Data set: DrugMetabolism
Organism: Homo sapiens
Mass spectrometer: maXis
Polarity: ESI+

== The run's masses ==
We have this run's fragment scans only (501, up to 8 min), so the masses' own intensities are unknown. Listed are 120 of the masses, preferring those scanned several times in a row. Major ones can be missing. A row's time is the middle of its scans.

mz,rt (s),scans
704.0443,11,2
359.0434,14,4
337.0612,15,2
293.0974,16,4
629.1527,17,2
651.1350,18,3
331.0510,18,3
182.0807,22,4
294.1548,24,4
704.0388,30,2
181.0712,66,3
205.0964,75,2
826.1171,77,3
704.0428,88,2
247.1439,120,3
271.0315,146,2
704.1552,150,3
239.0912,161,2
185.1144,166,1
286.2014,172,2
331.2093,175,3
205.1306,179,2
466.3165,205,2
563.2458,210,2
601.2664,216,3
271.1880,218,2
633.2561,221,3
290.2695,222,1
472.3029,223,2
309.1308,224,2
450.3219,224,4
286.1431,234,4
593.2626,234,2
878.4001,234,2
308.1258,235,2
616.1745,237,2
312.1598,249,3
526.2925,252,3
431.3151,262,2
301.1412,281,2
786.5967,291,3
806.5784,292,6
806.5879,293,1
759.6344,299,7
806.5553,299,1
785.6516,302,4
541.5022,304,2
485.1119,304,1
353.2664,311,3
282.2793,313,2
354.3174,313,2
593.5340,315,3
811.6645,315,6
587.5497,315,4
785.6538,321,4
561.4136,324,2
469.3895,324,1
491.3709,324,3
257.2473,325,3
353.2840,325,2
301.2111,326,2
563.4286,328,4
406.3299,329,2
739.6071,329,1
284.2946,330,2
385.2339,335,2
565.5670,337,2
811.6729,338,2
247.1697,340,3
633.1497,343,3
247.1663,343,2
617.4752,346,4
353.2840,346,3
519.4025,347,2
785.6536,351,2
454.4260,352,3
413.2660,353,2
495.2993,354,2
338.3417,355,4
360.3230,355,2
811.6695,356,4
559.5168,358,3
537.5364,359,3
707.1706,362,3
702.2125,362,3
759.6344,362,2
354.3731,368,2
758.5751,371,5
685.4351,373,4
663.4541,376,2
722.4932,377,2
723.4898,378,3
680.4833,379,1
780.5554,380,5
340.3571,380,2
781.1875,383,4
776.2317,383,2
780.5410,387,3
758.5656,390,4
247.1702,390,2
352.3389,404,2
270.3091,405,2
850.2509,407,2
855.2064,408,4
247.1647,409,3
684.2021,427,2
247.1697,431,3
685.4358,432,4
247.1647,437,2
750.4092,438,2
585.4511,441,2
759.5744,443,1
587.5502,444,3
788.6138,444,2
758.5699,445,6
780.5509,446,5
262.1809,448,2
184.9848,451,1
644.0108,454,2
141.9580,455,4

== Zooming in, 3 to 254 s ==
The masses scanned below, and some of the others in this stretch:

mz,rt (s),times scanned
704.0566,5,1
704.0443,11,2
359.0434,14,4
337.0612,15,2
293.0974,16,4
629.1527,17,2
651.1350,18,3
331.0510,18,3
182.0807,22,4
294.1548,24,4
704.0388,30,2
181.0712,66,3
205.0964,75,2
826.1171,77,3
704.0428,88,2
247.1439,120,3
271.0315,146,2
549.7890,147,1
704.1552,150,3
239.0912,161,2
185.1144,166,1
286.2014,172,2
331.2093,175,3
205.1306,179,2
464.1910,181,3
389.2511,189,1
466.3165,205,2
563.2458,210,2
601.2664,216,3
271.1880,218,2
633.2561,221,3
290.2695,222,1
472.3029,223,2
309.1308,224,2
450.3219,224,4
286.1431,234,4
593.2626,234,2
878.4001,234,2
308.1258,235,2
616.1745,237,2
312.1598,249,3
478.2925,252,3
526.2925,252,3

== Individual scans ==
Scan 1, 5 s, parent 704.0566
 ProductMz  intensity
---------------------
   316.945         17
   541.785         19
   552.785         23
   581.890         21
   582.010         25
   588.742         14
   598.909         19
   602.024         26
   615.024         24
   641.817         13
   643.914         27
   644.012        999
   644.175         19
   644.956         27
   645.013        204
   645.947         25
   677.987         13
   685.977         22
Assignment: Formula candidates: C18H21F3N3O23+, score 0.99. Top candidate: [M+H]+ of C18H20F3N3O23. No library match.

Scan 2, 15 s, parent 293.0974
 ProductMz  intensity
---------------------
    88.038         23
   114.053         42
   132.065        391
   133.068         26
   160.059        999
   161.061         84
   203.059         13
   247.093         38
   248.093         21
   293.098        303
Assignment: Neutral formula C10H16N2O8 ([M+H]+); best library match EDTA, SMILES O=C(O)CN(CCN(CC(=O)O)CC(=O)O)CC(=O)O. Belongs to Organic acids and derivatives > Carboxylic acids and derivatives.
Assigned peaks:
293.098 C10H17N2O8+ precursor
247.093 C9H15N2O6+ loss of CH2O2
160.059 C6H10NO4+ (*CCN(CC(=O)O)CC(=O)O)
132.065 C5H10NO3+
114.053 C5H8NO2+
88.038 C3H6NO2+

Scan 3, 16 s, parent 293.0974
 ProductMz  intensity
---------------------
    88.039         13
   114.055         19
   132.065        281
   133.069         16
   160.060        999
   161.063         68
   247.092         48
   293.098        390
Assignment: Neutral formula C10H16N2O8 ([M+H]+); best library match EDTA, SMILES O=C(O)CN(CCN(CC(=O)O)CC(=O)O)CC(=O)O. Compound class: Organic acids and derivatives > Carboxylic acids and derivatives.
Assigned peaks:
293.098 C10H17N2O8+ precursor
247.092 C9H15N2O6+ loss of CH2O2
160.060 C6H10NO4+ (*CCN(CC(=O)O)CC(=O)O)
132.065 C5H10NO3+
114.055 C5H8NO2+
88.039 C3H6NO2+

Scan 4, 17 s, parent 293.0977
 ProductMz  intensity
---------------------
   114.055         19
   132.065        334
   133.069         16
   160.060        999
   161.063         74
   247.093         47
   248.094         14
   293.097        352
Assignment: EDTA, O=C(O)CN(CCN(CC(=O)O)CC(=O)O)CC(=O)O; C10H16N2O8, [M+H]+. No standard was run. Class: Carboxylic acids and derivatives.
Possible structures for C10H16N2O8 [M+H]+ (probability):
EDTA, O=C(O)CN(CCN(CC(=O)O)CC(=O)O)CC(=O)O, p=0.94
not listed, p=0.06
Assigned peaks:
293.097 C10H17N2O8+ precursor
247.093 C9H15N2O6+ loss of CH2O2
160.060 C6H10NO4+ (*CCN(CC(=O)O)CC(=O)O)
132.065 C5H10NO3+

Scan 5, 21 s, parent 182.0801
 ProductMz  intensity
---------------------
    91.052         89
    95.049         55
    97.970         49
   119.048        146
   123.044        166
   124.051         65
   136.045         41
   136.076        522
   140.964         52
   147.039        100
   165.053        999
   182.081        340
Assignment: Putatively Tyrosine (C9H11NO3, [M+H]+): NC(Cc1ccc(O)cc1)C(=O)O.
Assigned peaks:
182.081 C9H12NO3+ precursor
165.053 C9H9O3+ loss of NH3
136.076 C8H10NO+ loss of CH2O2
123.044 C7H7O2+ loss of C2H5NO
119.048 C8H7O+ loss of CH5NO2

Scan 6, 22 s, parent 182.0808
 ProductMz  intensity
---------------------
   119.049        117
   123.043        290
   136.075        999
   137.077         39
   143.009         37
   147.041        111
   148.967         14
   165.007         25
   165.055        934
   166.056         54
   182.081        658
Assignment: C9H11NO3, seen as [M+H]+. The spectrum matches Tyrosine, NC(Cc1ccc(O)cc1)C(=O)O (MSI level 2).
Assigned peaks:
182.081 C9H12NO3+ precursor
165.055 C9H9O3+ loss of NH3
136.075 C8H10NO+ loss of CH2O2
123.043 C7H7O2+ loss of C2H5NO
119.049 C8H7O+ loss of CH5NO2

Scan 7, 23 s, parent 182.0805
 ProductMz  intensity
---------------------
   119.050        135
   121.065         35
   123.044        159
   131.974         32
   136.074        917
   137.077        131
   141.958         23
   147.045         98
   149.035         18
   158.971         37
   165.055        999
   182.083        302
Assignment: [M+H]+, C9H11NO3, NC(Cc1ccc(O)cc1)C(=O)O, Tyrosine [level 2].
Assigned peaks:
165.055 C9H9O3+ loss of NH3
136.074 C8H10NO+ loss of CH2O2
123.044 C7H7O2+ loss of C2H5NO
119.050 C8H7O+ loss of CH5NO2

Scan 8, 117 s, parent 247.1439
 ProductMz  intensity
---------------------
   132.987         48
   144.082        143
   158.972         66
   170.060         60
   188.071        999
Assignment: Composition C14H19N2O2+; not identified further.
Assigned peaks:
188.071 C11H10NO2+ loss of C3H9N
170.060 C11H8NO+
144.082 C10H10N+

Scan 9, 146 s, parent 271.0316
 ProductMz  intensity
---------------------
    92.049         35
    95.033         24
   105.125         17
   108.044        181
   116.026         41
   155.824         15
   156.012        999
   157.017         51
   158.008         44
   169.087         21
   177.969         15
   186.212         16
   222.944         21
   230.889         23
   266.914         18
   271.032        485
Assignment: Neutral formula C9H10N4O2S2 ([M+H]+); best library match sulfamethizole, SMILES n1nc(NS(=O)(=O)c2ccc(N)cc2)sc1C.
Assigned peaks:
271.032 C9H11N4O2S2+ precursor
158.008 C6H8NS2+
156.012 C6H6NO2S+ (*S(=O)(=O)c1ccc(N)cc1)
116.026 C3H6N3S+
108.044 C6H6NO+
92.049 C6H6N+ (*c1ccc(N)cc1)

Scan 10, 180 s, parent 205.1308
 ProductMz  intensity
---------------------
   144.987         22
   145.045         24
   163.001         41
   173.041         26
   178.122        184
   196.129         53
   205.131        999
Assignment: Composition C10H18N2NaO+; not identified further. A better scan would help confirm this.

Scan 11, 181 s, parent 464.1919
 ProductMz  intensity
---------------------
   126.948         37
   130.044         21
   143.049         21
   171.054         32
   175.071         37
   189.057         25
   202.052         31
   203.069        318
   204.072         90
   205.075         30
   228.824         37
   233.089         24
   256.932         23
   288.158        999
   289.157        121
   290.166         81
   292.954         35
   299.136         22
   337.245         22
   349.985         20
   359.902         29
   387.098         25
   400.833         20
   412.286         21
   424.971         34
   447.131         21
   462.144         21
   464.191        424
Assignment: Ion C23H30NO9+, likely [M+H]+ of C23H29NO9; structure open.
Possible structures for C23H29NO9 [M+H]+ (probability):
COc1cc(C=CC=CC(=O)N2CCCCC2)ccc1OC1OC(C(=O)O)C(O)C(O)C1O (in silico), p=0.20
not listed, p=0.80
Assigned peaks:
464.191 C23H30NO9+ precursor
289.157 C21H21O+
288.158 C17H22NO3+
203.069 C12H11O3+

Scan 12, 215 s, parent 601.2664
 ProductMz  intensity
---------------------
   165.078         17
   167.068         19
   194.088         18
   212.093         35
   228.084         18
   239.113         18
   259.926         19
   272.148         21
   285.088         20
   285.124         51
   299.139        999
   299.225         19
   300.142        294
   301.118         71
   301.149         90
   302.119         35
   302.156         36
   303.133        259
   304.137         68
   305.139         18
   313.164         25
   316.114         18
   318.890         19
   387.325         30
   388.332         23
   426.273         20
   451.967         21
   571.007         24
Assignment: Composition C33H37N4O7+; not identified further. Class: Tetrapyrroles and derivatives.
Assigned peaks:
303.133 C16H19N2O4+
301.149 C12H21N4O5+

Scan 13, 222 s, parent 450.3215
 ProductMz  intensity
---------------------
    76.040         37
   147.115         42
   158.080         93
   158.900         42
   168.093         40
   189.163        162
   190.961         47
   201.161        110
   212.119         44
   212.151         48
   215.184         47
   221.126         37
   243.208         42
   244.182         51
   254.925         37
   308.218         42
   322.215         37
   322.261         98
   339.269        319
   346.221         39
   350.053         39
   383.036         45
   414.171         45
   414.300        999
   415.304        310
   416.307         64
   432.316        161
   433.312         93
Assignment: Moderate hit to Glycoursodeoxycholic acid, CC(CCC(=O)NCC(=O)O)C1CCC2C3C(O)CC4CC(O)CCC4(C)C3CCC12C; C26H43NO5 as [M+H]+. The formula is firmer than the structure. Could also be Glycohyodeoxycholic acid (CC(CCC(=O)NCC(=O)O)C1CCC2C3CC(O)C4CC(O)CCC4(C)C3CCC12C). Class: Lipids and lipid-like molecules > Steroids and steroid derivatives.
Assigned peaks:
414.300 C26H40NO3+ loss of 2 H2O
339.269 C24H35O+
201.161 C15H21+
189.163 C14H21+
158.080 C7H12NO3+
147.115 C11H15+

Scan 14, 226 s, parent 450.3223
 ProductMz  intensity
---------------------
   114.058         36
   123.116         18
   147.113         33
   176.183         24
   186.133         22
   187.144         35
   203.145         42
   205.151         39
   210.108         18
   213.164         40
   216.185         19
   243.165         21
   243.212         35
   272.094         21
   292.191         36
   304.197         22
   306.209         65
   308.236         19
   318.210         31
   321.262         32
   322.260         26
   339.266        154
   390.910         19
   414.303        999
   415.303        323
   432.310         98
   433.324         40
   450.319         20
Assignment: [M+H]+ of C26H43NO5: Glycoursodeoxycholic acid, CC(CCC(=O)NCC(=O)O)C1CCC2C3C(O)CC4CC(O)CCC4(C)C3CCC12C, or an isomer much like it.
Possible structures for C26H43NO5 [M+H]+ (probability):
Glycoursodeoxycholic acid, CC(CCC(=O)NCC(=O)O)C1CCC2C3C(O)CC4CC(O)CCC4(C)C3CCC12C, p=0.14
Glycohyodeoxycholic acid, CC(CCC(=O)NCC(=O)O)C1CCC2C3CC(O)C4CC(O)CCC4(C)C3CCC12C, p=0.05
glycodeoxycholic acid, CC(CCC(=O)NCC(=O)O)C1CCC2C3CCC4CC(O)CCC4(C)C3CC(O)C12C, p=0.05
not listed, p=0.76
Assigned peaks:
450.319 C26H44NO5+ precursor
432.310 C26H42NO4+ loss of H2O
414.303 C26H40NO3+ loss of 2 H2O
339.266 C24H35O+
213.164 C16H21+

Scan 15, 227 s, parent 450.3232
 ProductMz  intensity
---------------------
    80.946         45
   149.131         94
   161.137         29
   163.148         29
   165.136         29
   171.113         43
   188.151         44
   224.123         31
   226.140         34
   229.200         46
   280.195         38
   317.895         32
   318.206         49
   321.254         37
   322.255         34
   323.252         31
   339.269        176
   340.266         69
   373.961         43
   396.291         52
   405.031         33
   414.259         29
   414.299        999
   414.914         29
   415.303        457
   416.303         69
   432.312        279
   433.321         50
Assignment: Tentative: Glycoursodeoxycholic acid (C26H43NO5, [M+H]+), CC(CCC(=O)NCC(=O)O)C1CCC2C3C(O)CC4CC(O)CCC4(C)C3CCC12C, or a close isomer. The spectrum does not separate it from Glycohyodeoxycholic acid (CC(CCC(=O)NCC(=O)O)C1CCC2C3CC(O)C4CC(O)CCC4(C)C3CCC12C). Class: Lipids and lipid-like molecules / Steroids and steroid derivatives.
Assigned peaks:
432.312 C26H42NO4+ loss of H2O
414.299 C26H40NO3+ loss of 2 H2O
339.269 C24H35O+
321.254 C24H33+

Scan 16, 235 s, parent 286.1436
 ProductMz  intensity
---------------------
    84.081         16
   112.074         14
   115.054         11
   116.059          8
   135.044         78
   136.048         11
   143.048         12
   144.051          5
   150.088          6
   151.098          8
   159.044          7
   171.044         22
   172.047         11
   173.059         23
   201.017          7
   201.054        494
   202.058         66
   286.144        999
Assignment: Putatively Piperine (C17H19NO3, [M+H]+): O=C(C=CC=Cc1ccc2c(c1)OCO2)N1CCCCC1.
Assigned peaks:
286.144 C17H20NO3+ precursor
201.054 C12H9O3+ (*C(=O)C=CC=Cc1ccc2c(c1)OCO2)
173.059 C11H9O2+ (*C=CC=Cc1ccc2c(c1)OCO2)
171.044 C11H7O2+
159.044 C10H7O2+
143.048 C10H7O+
135.044 C8H7O2+
115.054 C9H7+
112.074 C6H10NO+ (*C(=O)N1CCCCC1)
84.081 C5H10N+ tetrahydropyridinium (piperidine type)

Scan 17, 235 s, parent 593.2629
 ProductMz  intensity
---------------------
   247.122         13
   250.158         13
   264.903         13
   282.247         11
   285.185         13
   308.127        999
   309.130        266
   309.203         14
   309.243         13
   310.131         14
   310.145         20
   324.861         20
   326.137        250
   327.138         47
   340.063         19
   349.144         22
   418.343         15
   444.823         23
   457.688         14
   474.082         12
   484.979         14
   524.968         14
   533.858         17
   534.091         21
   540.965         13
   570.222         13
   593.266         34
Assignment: Comes out with scan 16, and together they fit one molecule, C17H19NO3, as [M+H]+ there and [2M+Na]+ here. So this ion is probably C34H38N2NaO6+.

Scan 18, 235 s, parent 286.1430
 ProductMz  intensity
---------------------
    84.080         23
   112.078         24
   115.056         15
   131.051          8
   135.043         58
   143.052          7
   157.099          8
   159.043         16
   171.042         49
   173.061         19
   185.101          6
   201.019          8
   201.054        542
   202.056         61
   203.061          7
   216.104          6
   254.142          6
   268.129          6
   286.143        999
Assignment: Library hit: Piperine; C17H19NO3; [M+H]+; O=C(C=CC=Cc1ccc2c(c1)OCO2)N1CCCCC1. (Alkaloids and derivatives).
Assigned peaks:
286.143 C17H20NO3+ precursor
201.054 C12H9O3+ (*C(=O)C=CC=Cc1ccc2c(c1)OCO2)
171.042 C11H7O2+
159.043 C10H7O2+
135.043 C8H7O2+
84.080 C5H10N+ tetrahydropyridinium (piperidine type)

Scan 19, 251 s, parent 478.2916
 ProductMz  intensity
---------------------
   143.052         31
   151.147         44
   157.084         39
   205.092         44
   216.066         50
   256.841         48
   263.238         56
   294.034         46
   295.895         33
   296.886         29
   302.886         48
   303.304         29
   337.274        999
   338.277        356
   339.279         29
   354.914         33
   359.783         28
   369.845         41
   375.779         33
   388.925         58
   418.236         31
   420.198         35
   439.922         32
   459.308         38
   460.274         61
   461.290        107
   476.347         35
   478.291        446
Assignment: Fragments are those of a lysophosphatidylethanolamine. Mass fits LPE 18:2, C23H44NO7P, as [M+H]+.
Assigned peaks:
478.291 C23H45NO7P+ precursor
337.274 C21H37O3+
263.238 C18H31O+
216.066 C12H10NO3+
151.147 C11H19+

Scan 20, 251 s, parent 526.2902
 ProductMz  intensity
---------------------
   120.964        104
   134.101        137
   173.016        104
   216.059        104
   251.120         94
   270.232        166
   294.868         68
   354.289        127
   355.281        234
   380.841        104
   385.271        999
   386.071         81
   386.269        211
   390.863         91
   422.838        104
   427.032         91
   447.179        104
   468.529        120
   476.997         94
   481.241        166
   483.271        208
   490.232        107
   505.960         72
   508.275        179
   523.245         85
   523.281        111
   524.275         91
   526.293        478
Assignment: Lipid: LPE 22:6 (C27H44NO7P, [M+H]+).
Assigned peaks:
526.293 C27H45NO7P+ precursor
508.275 C27H43NO6P+ loss of H2O
386.269 C24H36NO3+
385.271 C25H37O3+
355.281 C21H39O4+

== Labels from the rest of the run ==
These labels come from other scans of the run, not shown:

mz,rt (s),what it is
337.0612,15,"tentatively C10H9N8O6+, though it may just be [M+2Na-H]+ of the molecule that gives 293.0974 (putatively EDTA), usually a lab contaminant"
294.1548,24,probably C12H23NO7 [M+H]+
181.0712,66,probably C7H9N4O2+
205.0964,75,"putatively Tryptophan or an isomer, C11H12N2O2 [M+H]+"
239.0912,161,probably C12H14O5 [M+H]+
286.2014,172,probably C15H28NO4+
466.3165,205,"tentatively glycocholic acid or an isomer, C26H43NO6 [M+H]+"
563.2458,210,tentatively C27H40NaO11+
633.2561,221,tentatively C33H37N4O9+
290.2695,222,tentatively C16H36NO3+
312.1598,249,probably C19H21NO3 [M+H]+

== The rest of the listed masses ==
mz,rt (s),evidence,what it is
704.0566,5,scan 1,unassigned
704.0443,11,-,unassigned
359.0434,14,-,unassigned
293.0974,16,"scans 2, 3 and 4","putatively EDTA, C10H16N2O8 [M+H]+, usually a lab contaminant"
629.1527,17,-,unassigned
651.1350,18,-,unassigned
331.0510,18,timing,"probably [M+K]+ of the molecule that gives 293.0974 (putatively EDTA), usually a lab contaminant"
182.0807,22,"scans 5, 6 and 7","putatively Tyrosine, C9H11NO3 [M+H]+"
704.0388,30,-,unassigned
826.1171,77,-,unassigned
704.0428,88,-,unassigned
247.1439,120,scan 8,C14H19N2O2+
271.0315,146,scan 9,"putatively sulfamethizole, C9H10N4O2S2 [M+H]+, often an added standard"
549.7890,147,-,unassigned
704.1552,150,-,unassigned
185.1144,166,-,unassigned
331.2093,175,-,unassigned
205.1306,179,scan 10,probably C10H18N2NaO+
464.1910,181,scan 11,probably C23H29NO9 [M+H]+
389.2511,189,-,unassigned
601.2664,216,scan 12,C33H37N4O7+
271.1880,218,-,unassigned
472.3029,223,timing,probably [M+Na]+ of the molecule that gives 450.3219 (Glycoursodeoxycholic acid or an isomer)
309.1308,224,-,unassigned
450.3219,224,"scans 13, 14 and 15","Glycoursodeoxycholic acid or an isomer, C26H43NO5 [M+H]+"
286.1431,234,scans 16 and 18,"putatively Piperine, C17H19NO3 [M+H]+"
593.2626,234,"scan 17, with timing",probably [2M+Na]+ of the molecule that gives 286.1431 (putatively Piperine)
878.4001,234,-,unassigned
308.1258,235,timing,probably [M+Na]+ of the molecule that gives 286.1431 (putatively Piperine)
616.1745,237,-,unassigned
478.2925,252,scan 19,"LPE 18:2, C23H44NO7P [M+H]+"
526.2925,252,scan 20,"LPE 22:6, C27H44NO7P [M+H]+"

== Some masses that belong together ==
- At 16 s, 2 masses probably come from one molecule, putatively EDTA (C10H16N2O8), usually a lab contaminant: 293.0974 [M+H]+ and 331.0510 [M+K]+.
- At 224 s, 2 masses probably come from one molecule, Glycoursodeoxycholic acid or an isomer (C26H43NO5): 450.3219 [M+H]+ and 472.3029 [M+Na]+.
- At 234 s, 3 masses probably come from one molecule, putatively Piperine (C17H19NO3): 286.1431 [M+H]+, 308.1258 [M+Na]+ and 593.2626 [2M+Na]+.